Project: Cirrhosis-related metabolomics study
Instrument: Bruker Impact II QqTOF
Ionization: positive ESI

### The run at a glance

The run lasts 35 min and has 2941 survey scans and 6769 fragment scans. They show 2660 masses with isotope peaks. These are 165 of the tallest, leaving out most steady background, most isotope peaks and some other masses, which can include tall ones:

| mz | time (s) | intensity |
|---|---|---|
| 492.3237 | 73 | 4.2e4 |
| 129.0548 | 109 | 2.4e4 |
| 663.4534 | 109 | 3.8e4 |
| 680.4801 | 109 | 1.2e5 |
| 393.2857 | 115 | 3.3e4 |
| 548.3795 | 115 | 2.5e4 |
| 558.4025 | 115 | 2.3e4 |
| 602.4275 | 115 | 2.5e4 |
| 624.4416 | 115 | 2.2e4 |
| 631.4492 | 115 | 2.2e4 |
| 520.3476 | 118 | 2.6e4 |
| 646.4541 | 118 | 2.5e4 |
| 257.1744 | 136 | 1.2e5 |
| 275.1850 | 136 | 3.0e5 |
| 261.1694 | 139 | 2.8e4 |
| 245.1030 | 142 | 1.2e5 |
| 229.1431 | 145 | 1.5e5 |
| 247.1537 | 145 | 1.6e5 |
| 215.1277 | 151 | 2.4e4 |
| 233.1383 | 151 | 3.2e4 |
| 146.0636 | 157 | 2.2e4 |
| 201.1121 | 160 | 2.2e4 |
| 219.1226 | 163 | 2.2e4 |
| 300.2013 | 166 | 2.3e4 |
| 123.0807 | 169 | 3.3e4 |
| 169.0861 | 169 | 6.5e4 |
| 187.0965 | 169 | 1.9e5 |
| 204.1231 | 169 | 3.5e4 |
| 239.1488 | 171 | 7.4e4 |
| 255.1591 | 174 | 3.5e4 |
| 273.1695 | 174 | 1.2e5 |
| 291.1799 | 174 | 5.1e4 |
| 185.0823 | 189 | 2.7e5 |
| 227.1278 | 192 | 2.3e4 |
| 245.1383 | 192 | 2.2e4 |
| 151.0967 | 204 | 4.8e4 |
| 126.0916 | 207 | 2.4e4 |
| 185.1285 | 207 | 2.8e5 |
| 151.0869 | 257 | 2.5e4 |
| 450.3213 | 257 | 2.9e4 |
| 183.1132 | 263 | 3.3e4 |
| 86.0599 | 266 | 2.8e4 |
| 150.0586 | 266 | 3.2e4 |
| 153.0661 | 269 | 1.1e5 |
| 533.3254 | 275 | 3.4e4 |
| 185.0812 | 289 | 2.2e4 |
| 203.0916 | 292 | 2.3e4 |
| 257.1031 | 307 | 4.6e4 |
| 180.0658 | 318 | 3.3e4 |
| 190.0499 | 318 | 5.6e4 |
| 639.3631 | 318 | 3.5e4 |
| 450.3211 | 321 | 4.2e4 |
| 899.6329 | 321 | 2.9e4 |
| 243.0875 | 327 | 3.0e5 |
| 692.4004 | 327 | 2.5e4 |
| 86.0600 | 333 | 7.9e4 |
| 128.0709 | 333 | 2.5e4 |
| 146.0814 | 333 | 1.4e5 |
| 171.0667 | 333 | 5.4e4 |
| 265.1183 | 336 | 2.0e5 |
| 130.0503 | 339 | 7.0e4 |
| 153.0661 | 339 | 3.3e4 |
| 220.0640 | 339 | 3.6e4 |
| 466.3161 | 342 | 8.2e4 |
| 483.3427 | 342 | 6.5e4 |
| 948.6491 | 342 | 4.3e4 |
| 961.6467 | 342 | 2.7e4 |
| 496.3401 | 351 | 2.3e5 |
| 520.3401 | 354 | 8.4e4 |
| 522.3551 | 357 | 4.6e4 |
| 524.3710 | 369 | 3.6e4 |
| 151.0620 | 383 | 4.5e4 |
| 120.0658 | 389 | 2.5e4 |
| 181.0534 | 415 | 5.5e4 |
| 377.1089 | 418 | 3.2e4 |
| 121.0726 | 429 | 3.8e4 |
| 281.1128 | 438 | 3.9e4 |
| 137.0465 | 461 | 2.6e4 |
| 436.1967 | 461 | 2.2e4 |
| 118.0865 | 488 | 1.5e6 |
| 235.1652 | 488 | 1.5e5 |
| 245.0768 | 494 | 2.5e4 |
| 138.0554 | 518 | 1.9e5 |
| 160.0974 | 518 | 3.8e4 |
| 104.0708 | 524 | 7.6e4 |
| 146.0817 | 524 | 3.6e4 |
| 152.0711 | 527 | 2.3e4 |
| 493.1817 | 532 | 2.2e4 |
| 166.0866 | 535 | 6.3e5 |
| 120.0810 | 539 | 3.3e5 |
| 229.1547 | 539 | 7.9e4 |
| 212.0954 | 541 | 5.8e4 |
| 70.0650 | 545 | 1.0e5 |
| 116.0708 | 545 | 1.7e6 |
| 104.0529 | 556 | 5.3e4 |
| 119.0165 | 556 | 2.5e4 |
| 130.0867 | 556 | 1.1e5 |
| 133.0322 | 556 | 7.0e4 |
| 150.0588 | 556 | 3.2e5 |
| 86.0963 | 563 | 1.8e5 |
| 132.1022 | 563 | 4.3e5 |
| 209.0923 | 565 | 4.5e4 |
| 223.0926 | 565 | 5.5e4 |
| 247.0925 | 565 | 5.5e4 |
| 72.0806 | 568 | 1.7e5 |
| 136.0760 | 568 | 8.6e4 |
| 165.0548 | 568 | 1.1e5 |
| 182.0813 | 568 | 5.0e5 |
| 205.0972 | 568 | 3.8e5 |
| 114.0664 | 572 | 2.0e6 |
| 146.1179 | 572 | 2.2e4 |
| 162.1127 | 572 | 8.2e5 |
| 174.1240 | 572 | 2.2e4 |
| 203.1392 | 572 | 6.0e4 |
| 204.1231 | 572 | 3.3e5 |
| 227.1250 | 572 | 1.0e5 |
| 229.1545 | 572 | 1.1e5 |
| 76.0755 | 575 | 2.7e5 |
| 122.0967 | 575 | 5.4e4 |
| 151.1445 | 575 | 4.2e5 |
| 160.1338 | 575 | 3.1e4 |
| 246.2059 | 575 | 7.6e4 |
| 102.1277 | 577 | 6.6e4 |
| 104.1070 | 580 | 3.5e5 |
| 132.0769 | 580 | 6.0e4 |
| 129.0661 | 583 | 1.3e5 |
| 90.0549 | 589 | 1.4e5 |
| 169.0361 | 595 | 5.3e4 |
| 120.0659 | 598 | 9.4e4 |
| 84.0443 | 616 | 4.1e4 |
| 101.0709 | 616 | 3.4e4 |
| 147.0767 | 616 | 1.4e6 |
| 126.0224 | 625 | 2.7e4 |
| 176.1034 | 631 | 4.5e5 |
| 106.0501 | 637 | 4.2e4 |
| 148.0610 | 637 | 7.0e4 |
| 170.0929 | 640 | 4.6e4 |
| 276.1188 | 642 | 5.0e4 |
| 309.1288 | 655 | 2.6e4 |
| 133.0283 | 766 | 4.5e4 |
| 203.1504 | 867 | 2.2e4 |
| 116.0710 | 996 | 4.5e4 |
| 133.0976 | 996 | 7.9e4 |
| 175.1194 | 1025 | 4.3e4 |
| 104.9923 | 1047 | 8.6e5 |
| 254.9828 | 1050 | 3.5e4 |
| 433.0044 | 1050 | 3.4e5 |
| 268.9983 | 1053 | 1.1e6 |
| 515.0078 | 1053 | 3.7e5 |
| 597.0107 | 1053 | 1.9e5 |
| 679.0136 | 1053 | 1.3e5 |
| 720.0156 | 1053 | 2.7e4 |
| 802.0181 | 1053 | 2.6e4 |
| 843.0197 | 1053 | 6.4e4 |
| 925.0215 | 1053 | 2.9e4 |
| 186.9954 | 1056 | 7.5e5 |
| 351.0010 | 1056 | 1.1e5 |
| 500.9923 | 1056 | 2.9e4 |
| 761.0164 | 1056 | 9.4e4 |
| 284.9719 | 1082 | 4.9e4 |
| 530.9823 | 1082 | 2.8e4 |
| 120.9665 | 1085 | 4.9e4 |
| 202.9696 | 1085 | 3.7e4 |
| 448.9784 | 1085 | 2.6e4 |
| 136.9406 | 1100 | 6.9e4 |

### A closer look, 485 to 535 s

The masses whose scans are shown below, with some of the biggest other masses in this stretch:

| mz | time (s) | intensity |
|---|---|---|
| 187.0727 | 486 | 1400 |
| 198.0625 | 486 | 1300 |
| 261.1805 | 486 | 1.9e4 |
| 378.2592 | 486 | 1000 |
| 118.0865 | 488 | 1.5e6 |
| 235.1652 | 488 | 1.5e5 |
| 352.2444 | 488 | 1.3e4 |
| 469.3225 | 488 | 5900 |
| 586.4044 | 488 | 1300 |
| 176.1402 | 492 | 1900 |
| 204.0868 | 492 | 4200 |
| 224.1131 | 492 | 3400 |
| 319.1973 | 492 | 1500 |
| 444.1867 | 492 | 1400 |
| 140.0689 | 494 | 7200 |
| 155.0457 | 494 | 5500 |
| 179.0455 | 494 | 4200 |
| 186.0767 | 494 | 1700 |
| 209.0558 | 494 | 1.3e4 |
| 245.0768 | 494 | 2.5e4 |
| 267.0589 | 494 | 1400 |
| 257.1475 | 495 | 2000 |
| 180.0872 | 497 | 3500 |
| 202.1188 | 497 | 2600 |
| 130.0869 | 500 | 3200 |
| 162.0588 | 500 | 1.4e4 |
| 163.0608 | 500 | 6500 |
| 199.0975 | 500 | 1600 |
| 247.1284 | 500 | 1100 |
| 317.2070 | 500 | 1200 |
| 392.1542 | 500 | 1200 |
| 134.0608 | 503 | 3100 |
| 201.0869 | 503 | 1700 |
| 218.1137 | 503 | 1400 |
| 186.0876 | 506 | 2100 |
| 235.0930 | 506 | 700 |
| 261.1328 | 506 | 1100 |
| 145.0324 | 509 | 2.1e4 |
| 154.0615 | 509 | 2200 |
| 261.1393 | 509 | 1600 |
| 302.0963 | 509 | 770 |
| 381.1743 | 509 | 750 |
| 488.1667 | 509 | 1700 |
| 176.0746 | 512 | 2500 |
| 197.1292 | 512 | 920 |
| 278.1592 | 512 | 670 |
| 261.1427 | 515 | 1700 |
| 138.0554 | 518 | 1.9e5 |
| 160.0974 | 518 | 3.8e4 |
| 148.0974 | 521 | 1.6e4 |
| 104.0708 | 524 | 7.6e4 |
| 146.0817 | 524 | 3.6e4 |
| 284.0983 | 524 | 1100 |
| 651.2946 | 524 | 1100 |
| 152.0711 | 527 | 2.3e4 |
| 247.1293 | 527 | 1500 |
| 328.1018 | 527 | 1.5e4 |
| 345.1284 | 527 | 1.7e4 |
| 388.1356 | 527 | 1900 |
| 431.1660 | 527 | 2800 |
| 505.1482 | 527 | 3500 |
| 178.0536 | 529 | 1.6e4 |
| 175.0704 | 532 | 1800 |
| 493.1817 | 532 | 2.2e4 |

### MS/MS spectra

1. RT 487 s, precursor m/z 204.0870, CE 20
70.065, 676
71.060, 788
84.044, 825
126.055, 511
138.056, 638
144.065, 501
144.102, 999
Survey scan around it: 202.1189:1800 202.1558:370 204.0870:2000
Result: Ion formula C8H14NO5+; adduct and structure open. This scan alone may not settle the call. (p = 0.98).
Possible structures for C8H15NO6 [M+H-H2O]+ (probability):
  0.29 N-acetylglucosamine, CC(=O)NC1C(O)OC(CO)C(O)C1O
  0.15 N-Acetyl-D-Mannosamine, CC(=O)NC(C=O)C(O)C(O)C(O)CO
  0.05 CC(=O)NC1C(O)C(O)OC(CO)C1O
  0.51 none of these
Fragment ions:
  70.065 C4H8N+
  84.044 C4H6NO+
  126.055 C6H8NO2+
  138.056 C7H8NO2+
  144.065 C6H10NO3+

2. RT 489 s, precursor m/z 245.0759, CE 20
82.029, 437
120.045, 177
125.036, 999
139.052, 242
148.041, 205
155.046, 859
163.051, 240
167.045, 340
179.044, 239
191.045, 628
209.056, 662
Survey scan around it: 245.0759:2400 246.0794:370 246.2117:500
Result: Level 2: Pseudouridine | C9H12N2O6 | [M+H]+ | OCC1OC(c2cnc(O)nc2O)C(O)C1O. (Nucleosides, nucleotides, and analogues / Nucleoside and nucleotide analogues).
Fragment ions:
  82.029 C4H4NO+
  120.045 C7H6NO+
  125.036 C5H5N2O2+
  139.052 C6H7N2O2+
  148.041 C8H6NO2+
  155.046 C6H7N2O3+
  163.051 C8H7N2O2+
  167.045 C7H7N2O3+
  179.044 C8H7N2O3+
  191.045 C9H7N2O3+
  209.056 C9H9N2O4+

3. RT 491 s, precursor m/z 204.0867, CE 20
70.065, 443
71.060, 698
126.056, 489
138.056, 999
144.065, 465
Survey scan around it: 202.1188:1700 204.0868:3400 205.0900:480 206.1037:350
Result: Ion formula C8H14NO5+; adduct and structure open. (p = 1.00).
Fragment ions:
  70.065 C4H8N+
  126.056 C6H8NO2+
  138.056 C7H8NO2+
  144.065 C6H10NO3+

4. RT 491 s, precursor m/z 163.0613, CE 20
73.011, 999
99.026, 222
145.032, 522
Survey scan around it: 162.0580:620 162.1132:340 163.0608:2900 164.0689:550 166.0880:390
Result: Ion formula C6H12NO2S+; adduct and structure open. (p = 0.98) Class: Carboxylic acids and derivatives. What was isolated is the M+1 isotope of that ion.

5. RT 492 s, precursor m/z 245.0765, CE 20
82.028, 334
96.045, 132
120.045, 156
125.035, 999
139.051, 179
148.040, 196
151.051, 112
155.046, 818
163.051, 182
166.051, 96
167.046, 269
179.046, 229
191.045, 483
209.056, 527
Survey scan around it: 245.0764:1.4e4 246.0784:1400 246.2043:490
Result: Level 2: Pseudouridine | C9H12N2O6 | [M+H]+ | OCC1OC(c2cnc(O)nc2O)C(O)C1O. Compound class: Nucleosides, nucleotides, and analogues > Nucleoside and nucleotide analogues.
Fragment ions:
  82.028 C4H4NO+
  96.045 C5H6NO+
  120.045 C7H6NO+
  125.035 C5H5N2O2+
  139.051 C6H7N2O2+
  148.040 C8H6NO2+
  151.051 C7H7N2O2+
  155.046 C6H7N2O3+
  163.051 C8H7N2O2+
  166.051 C8H8NO3+
  167.046 C7H7N2O3+
  179.046 C8H7N2O3+
  191.045 C9H7N2O3+
  209.056 C9H9N2O4+

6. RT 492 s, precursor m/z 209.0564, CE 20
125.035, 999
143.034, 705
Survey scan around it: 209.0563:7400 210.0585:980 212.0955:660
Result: Comes out with scan 2, and the two masses fit one molecule, C9H12N2O6, as [M+H]+ there and [M+H-2H2O]+ here. That would make the ion C9H9N2O4+.
Fragment ions:
  125.035 C5H5N2O2+
  143.034 C6H7O4+

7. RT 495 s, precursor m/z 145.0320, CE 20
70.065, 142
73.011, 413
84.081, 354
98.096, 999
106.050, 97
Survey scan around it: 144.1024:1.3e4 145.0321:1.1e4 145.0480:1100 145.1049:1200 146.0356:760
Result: Unassigned.

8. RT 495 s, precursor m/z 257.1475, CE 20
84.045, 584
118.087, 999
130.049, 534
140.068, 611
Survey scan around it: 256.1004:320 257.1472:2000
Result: Ion formula C10H22N2NaO4+; adduct and structure open. This ion alone may not settle the call. (p = 0.95).
Fragment ions:
  84.045 C4H6NO+
  118.087 C5H12NO2+
  140.068 C5H11NNaO2+

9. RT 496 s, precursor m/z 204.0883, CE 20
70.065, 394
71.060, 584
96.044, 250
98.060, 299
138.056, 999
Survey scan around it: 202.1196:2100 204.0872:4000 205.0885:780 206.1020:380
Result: Ion formula C8H14NO5+; adduct and structure open. (p = 0.92).
Fragment ions:
  70.065 C4H8N+
  96.044 C5H6NO+
  98.060 C5H8NO+
  138.056 C7H8NO2+

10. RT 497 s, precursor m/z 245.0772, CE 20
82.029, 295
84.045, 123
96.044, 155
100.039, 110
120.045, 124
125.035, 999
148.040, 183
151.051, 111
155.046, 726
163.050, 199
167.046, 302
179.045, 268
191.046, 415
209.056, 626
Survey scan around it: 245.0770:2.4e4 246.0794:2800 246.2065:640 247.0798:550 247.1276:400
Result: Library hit: Pseudouridine; C9H12N2O6; [M+H]+; OCC1OC(c2cnc(O)nc2O)C(O)C1O. Compound class: Nucleosides, nucleotides, and analogues > Nucleoside and nucleotide analogues.
Fragment ions:
  82.029 C4H4NO+
  84.045 C4H6NO+
  96.044 C5H6NO+
  100.039 C4H6NO2+
  120.045 C7H6NO+
  125.035 C5H5N2O2+
  148.040 C8H6NO2+
  151.051 C7H7N2O2+
  155.046 C6H7N2O3+
  163.050 C8H7N2O2+
  167.046 C7H7N2O3+
  179.045 C8H7N2O3+
  191.046 C9H7N2O3+
  209.056 C9H9N2O4+

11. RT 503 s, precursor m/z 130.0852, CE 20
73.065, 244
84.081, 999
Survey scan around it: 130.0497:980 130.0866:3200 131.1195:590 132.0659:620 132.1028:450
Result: Tentative composition C6H12NO2+. (p = 0.68).
Fragment ions:
  73.065 C4H9O+
  84.081 C5H10N+

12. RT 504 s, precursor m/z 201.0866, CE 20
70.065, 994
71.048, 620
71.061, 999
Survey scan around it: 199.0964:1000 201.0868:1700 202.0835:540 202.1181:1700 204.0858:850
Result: Tentative composition C8H13N2O4+. This ion alone may not settle the call. (p = 0.85).
Fragment ions:
  70.065 C4H8N+
  71.048 C4H7O+
  71.061 C3H7N2+

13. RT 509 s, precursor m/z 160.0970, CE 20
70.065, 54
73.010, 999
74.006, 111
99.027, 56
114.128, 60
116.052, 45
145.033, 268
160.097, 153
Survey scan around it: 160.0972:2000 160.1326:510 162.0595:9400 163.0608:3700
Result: Ion formula C7H14NO3+; adduct and structure open. This scan alone may not settle the call. Some main peaks are unassigned, so the spectrum may be mixed.

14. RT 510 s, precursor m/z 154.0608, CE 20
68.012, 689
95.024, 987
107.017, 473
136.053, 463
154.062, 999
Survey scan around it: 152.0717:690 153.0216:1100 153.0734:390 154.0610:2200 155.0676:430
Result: Ion C6H8N3O2+, likely [M+H]+ of C6H7N3O2; structure open. (p = 0.98). Class: Diazines.
Possible structures for C6H7N3O2 [M+H]+ (probability):
  0.44 4-amino-2-methylpyrimidine-5-carboxylic acid, Cc1ncc(C(=O)O)c(N)n1
  0.56 none of these
Fragment ions:
  68.012 C3H2NO+
  95.024 C4H3N2O+
  154.062 C6H8N3O2+ precursor

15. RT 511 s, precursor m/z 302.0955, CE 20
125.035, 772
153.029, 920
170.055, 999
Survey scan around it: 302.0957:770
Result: Ion C11H16N3O7+, likely [M+H]+ of C11H15N3O7; structure open. (p = 0.99). Class: Pyrimidine nucleosides.
Possible structures for C11H15N3O7 [M+H]+ (probability):
  0.50 5-Carbamoylmethyl uridine, NC(=O)Cc1cn(C2OC(CO)C(O)C2O)c(=O)[nH]c1=O
  0.50 none of these
Fragment ions:
  125.035 C5H5N2O2+
  153.029 C6H5N2O3+
  170.055 C6H8N3O3+

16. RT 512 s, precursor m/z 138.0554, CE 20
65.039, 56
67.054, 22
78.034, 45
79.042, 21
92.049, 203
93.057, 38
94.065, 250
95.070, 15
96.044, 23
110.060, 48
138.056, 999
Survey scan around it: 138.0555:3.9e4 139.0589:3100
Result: Ion formula C7H8NO2+; adduct and structure open. (p = 1.00). Class: Pyridines and derivatives.
Fragment ions:
  65.039 C5H5+
  67.054 C5H7+
  78.034 C5H4N+
  92.049 C6H6N+
  94.065 C6H8N+
  96.044 C5H6NO+
  110.060 C6H8NO+
  138.056 C7H8NO2+ precursor

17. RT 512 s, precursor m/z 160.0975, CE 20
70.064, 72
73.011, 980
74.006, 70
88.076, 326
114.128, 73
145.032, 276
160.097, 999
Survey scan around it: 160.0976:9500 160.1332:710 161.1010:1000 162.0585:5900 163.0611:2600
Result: Ion formula C7H14NO3+; adduct and structure open. This scan alone may not settle the call.

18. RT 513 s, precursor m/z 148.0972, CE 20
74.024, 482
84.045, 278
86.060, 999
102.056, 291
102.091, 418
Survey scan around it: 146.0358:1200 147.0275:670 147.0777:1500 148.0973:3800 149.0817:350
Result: Ion formula C6H14NO3+; adduct and structure open. (p = 0.98).
Fragment ions:
  74.024 C2H4NO2+
  84.045 C4H6NO+
  86.060 C4H8NO+
  102.056 C4H8NO2+
  102.091 C5H12NO+

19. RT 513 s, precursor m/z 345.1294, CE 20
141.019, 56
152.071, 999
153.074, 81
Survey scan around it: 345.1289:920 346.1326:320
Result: [M+NH4]+ of C14H17NO8: Acetaminophen glucuronide, CC(=O)Nc1ccc(OC2OC(C(=O)O)C(O)C(O)C2O)cc1, or an isomer much like it. (p = 0.96). Class: Organooxygen compounds.
Fragment ions:
  141.019 C6H5O4+
  152.071 C8H10NO2+

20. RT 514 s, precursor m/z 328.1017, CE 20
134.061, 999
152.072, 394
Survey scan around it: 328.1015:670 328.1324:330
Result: Comes out with scan 19, and the two masses fit one molecule, C14H17NO8, as [M+NH4]+ there and [M+H]+ here. The ion is then C14H18NO8+.
Fragment ions:
  134.061 C8H8NO+
  152.072 C8H10NO2+

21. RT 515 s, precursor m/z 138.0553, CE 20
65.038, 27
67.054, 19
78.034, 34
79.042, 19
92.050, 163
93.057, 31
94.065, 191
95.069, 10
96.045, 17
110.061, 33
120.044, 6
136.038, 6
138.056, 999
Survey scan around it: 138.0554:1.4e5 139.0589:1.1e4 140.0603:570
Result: Ion formula C7H8NO2+; adduct and structure open. (p = 1.00). Class: Pyridines and derivatives.
Fragment ions:
  65.038 C5H5+
  67.054 C5H7+
  78.034 C5H4N+
  92.050 C6H6N+
  94.065 C6H8N+
  96.045 C5H6NO+
  110.061 C6H8NO+
  138.056 C7H8NO2+ precursor

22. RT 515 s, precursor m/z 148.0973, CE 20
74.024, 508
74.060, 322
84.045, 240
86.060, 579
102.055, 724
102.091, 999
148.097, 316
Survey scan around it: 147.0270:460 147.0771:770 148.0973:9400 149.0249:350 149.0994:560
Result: Ion formula C6H14NO3+; adduct and structure open. (p = 1.00). Class: Carboxylic acids and derivatives.
Fragment ions:
  74.024 C2H4NO2+
  74.060 C3H8NO+
  84.045 C4H6NO+
  86.060 C4H8NO+
  102.055 C4H8NO2+
  102.091 C5H12NO+
  148.097 C6H14NO3+ precursor

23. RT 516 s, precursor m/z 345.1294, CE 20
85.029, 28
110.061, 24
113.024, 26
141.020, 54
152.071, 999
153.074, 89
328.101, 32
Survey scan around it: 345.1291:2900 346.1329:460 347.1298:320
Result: [M+NH4]+ of C14H17NO8: Acetaminophen glucuronide, CC(=O)Nc1ccc(OC2OC(C(=O)O)C(O)C(O)C2O)cc1, or an isomer much like it. (p = 0.96). Class: Organooxygen compounds.
Fragment ions:
  141.020 C6H5O4+
  152.071 C8H10NO2+

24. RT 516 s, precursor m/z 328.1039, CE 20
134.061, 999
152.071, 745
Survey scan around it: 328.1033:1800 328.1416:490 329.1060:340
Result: Comes out with scan 19, and the two masses fit one molecule, C14H17NO8, as [M+NH4]+ there and [M+H]+ here. The ion is then C14H18NO8+.
Fragment ions:
  134.061 C8H8NO+
  152.071 C8H10NO2+

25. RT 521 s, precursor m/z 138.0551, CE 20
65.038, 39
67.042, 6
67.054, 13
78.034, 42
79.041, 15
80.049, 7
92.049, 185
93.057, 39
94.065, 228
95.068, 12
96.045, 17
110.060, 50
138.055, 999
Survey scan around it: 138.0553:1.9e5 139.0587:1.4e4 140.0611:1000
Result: Ion formula C7H8NO2+; adduct and structure open. (p = 1.00). Class: Pyridines and derivatives.
Fragment ions:
  65.038 C5H5+
  67.054 C5H7+
  78.034 C5H4N+
  92.049 C6H6N+
  94.065 C6H8N+
  96.045 C5H6NO+
  110.060 C6H8NO+
  138.055 C7H8NO2+ precursor

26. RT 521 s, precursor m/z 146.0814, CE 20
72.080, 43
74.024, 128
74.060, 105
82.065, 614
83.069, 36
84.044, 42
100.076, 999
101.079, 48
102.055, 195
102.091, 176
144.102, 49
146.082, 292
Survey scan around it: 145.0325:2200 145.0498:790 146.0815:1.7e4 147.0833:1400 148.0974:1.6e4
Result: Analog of Homoserine (NC(CCO)C(=O)O); mass difference +26.0157, +C2H2. So [M+H]+ of C6H11NO3. Suggests C2H2 more (two carbons and a double bond). The formula is firmer than the structure.
Fragment ions:
  74.024 C2H4NO2+
  74.060 C3H8NO+
  82.065 C5H8N+
  84.044 C4H6NO+
  100.076 C5H10NO+
  102.055 C4H8NO2+
  146.082 C6H12NO3+ precursor

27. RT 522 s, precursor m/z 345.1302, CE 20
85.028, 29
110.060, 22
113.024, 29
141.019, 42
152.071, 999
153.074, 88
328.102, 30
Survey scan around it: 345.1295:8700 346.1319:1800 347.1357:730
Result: [M+NH4]+ of C14H17NO8: Acetaminophen glucuronide, CC(=O)Nc1ccc(OC2OC(C(=O)O)C(O)C(O)C2O)cc1, or an isomer much like it. (p = 0.96). Class: Organooxygen compounds.
Fragment ions:
  141.019 C6H5O4+
  152.071 C8H10NO2+

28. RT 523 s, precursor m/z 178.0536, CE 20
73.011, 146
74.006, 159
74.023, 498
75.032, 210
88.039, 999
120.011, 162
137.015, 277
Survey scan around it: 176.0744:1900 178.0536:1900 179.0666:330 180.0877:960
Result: Level 2: 2-amino-3-prop-2-enylsulfinylpropanoic acid | C6H11NO3S | [M+H]+ | O=S(CC=C)CC(N)C(=O)O. Belongs to Organic acids and derivatives > Carboxylic acids and derivatives.
Fragment ions:
  73.011 C3H5S+
  74.006 C2H4NS+
  74.023 C2H4NO2+
  88.039 C3H6NO2+
  120.011 C3H6NO2S+

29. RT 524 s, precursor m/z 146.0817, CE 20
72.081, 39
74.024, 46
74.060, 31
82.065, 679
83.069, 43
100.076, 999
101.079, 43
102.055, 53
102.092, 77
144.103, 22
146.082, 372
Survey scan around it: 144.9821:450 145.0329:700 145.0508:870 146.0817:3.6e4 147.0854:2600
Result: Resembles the [M+H]+ spectrum of Homoserine (NC(CCO)C(=O)O, m/z 120.0655); the precursor differs by +C2H2. So [M+H]+ of C6H11NO3. Most simply C2H2 more (two carbons and a double bond), position undetermined.
Fragment ions:
  74.024 C2H4NO2+
  74.060 C3H8NO+
  82.065 C5H8N+
  100.076 C5H10NO+
  102.055 C4H8NO2+
  146.082 C6H12NO3+ precursor

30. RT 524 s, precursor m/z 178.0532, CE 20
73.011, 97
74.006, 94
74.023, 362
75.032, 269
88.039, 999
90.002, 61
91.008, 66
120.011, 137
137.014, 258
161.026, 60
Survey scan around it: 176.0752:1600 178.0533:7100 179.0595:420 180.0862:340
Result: Putatively 2-amino-3-prop-2-enylsulfinylpropanoic acid (C6H11NO3S, [M+H]+): C=CCS(=O)CC(N)C(=O)O. Class: Carboxylic acids and derivatives.
Fragment ions:
  73.011 C3H5S+
  74.006 C2H4NS+
  74.023 C2H4NO2+
  88.039 C3H6NO2+
  90.002 C2H4NOS+
  120.011 C3H6NO2S+
  161.026 C6H9O3S+

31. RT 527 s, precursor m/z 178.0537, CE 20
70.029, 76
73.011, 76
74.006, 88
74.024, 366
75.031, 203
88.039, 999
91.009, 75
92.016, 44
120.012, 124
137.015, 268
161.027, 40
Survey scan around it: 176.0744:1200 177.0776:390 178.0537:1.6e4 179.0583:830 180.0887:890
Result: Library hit: 2-amino-3-prop-2-enylsulfinylpropanoic acid; C6H11NO3S; [M+H]+; C=CCS(=O)CC(N)C(=O)O. Class: Organic acids and derivatives / Carboxylic acids and derivatives.
Fragment ions:
  70.029 C3H4NO+
  73.011 C3H5S+
  74.006 C2H4NS+
  74.024 C2H4NO2+
  88.039 C3H6NO2+
  92.016 C2H6NOS+
  120.012 C3H6NO2S+
  161.027 C6H9O3S+

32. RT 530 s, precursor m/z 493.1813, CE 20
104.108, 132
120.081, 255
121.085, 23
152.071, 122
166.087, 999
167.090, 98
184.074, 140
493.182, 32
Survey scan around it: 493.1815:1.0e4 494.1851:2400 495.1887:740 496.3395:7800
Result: Formula candidates: C23H29N2O10+ 0.17. Low-mass fragments fit 104.108 C5H14NO+.

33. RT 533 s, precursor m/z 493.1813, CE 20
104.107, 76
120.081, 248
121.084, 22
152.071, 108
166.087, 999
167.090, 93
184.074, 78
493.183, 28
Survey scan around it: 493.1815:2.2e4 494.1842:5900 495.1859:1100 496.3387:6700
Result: Formula candidates: C23H29N2O10+ 0.11. Low-mass fragments fit 104.107 C5H14NO+.

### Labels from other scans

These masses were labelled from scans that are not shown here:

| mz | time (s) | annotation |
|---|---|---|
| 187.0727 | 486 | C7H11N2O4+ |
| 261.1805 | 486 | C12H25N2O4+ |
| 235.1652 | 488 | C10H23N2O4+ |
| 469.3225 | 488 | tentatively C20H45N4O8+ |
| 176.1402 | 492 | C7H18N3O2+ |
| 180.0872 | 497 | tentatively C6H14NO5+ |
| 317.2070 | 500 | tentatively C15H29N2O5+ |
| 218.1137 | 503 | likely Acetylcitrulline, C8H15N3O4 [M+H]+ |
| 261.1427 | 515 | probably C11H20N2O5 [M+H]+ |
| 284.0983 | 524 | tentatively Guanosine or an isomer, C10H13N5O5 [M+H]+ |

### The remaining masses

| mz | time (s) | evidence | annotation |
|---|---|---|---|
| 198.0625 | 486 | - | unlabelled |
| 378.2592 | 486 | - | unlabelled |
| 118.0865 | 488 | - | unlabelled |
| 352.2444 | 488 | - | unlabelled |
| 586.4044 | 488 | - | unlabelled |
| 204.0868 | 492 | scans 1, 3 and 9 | probably C8H14NO5+ |
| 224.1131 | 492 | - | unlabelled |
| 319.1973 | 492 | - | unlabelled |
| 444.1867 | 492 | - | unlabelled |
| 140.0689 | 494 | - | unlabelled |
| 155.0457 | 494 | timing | probably an in-source fragment of the molecule that gives 245.0768 (putatively Pseudouridine) |
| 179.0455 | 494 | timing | probably an in-source fragment of the molecule that gives 245.0768 (putatively Pseudouridine) |
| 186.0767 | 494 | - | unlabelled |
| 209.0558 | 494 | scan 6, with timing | probably [M+H-2H2O]+ of the molecule that gives 245.0768 (putatively Pseudouridine) |
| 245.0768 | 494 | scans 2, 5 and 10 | putatively Pseudouridine, C9H12N2O6 [M+H]+ |
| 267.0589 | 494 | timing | probably [M+Na]+ of the molecule that gives 245.0768 (putatively Pseudouridine) |
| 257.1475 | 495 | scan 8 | probably C10H22N2NaO4+ |
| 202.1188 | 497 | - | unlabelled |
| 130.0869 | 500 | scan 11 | tentatively C6H12NO2+ |
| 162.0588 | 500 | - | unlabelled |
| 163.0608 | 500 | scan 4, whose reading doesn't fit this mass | unlabelled |
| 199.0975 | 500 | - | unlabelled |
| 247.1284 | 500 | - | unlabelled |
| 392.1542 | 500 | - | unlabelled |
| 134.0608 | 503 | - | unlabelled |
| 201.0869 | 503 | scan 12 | tentatively C8H13N2O4+ |
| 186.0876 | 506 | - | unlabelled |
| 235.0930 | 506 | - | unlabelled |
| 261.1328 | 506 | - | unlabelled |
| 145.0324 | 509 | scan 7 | unlabelled |
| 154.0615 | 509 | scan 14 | probably C6H7N3O2 [M+H]+ |
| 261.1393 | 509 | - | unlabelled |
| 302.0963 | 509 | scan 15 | probably C11H15N3O7 [M+H]+ |
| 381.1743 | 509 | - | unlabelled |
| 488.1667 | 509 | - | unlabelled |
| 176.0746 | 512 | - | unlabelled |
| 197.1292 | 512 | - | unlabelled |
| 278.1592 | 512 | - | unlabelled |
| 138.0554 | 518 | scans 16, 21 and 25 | C7H8NO2+ |
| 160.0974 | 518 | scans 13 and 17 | probably C7H14NO3+ (the spectrum may be mixed) |
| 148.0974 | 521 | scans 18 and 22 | C6H14NO3+ |
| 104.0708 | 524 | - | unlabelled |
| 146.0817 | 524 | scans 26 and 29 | probably C6H11NO3 [M+H]+ |
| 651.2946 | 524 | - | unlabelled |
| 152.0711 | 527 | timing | probably an in-source fragment of the molecule that gives 345.1284 (Acetaminophen glucuronide or an isomer) |
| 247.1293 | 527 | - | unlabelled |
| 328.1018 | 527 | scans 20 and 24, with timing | probably [M+H]+ of the molecule that gives 345.1284 (Acetaminophen glucuronide or an isomer) |
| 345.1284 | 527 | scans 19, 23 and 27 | Acetaminophen glucuronide or an isomer, C14H17NO8 [M+NH4]+ |
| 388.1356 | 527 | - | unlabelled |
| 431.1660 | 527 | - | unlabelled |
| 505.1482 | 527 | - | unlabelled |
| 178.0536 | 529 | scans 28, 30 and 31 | putatively 2-amino-3-prop-2-enylsulfinylpropanoic acid, C6H11NO3S [M+H]+ |
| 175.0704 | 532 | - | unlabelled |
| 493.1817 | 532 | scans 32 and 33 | unlabelled |

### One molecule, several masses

- At 494 s, 5 masses probably come from one molecule, putatively Pseudouridine (C9H12N2O6): 245.0768 [M+H]+, 267.0589 [M+Na]+, 209.0558 [M+H-2H2O]+, 155.0457 fragment and 179.0455 fragment.
- At 527 s, 3 masses probably come from one molecule, Acetaminophen glucuronide or an isomer (C14H17NO8): 345.1284 [M+NH4]+, 328.1018 [M+H]+ and 152.0711 fragment.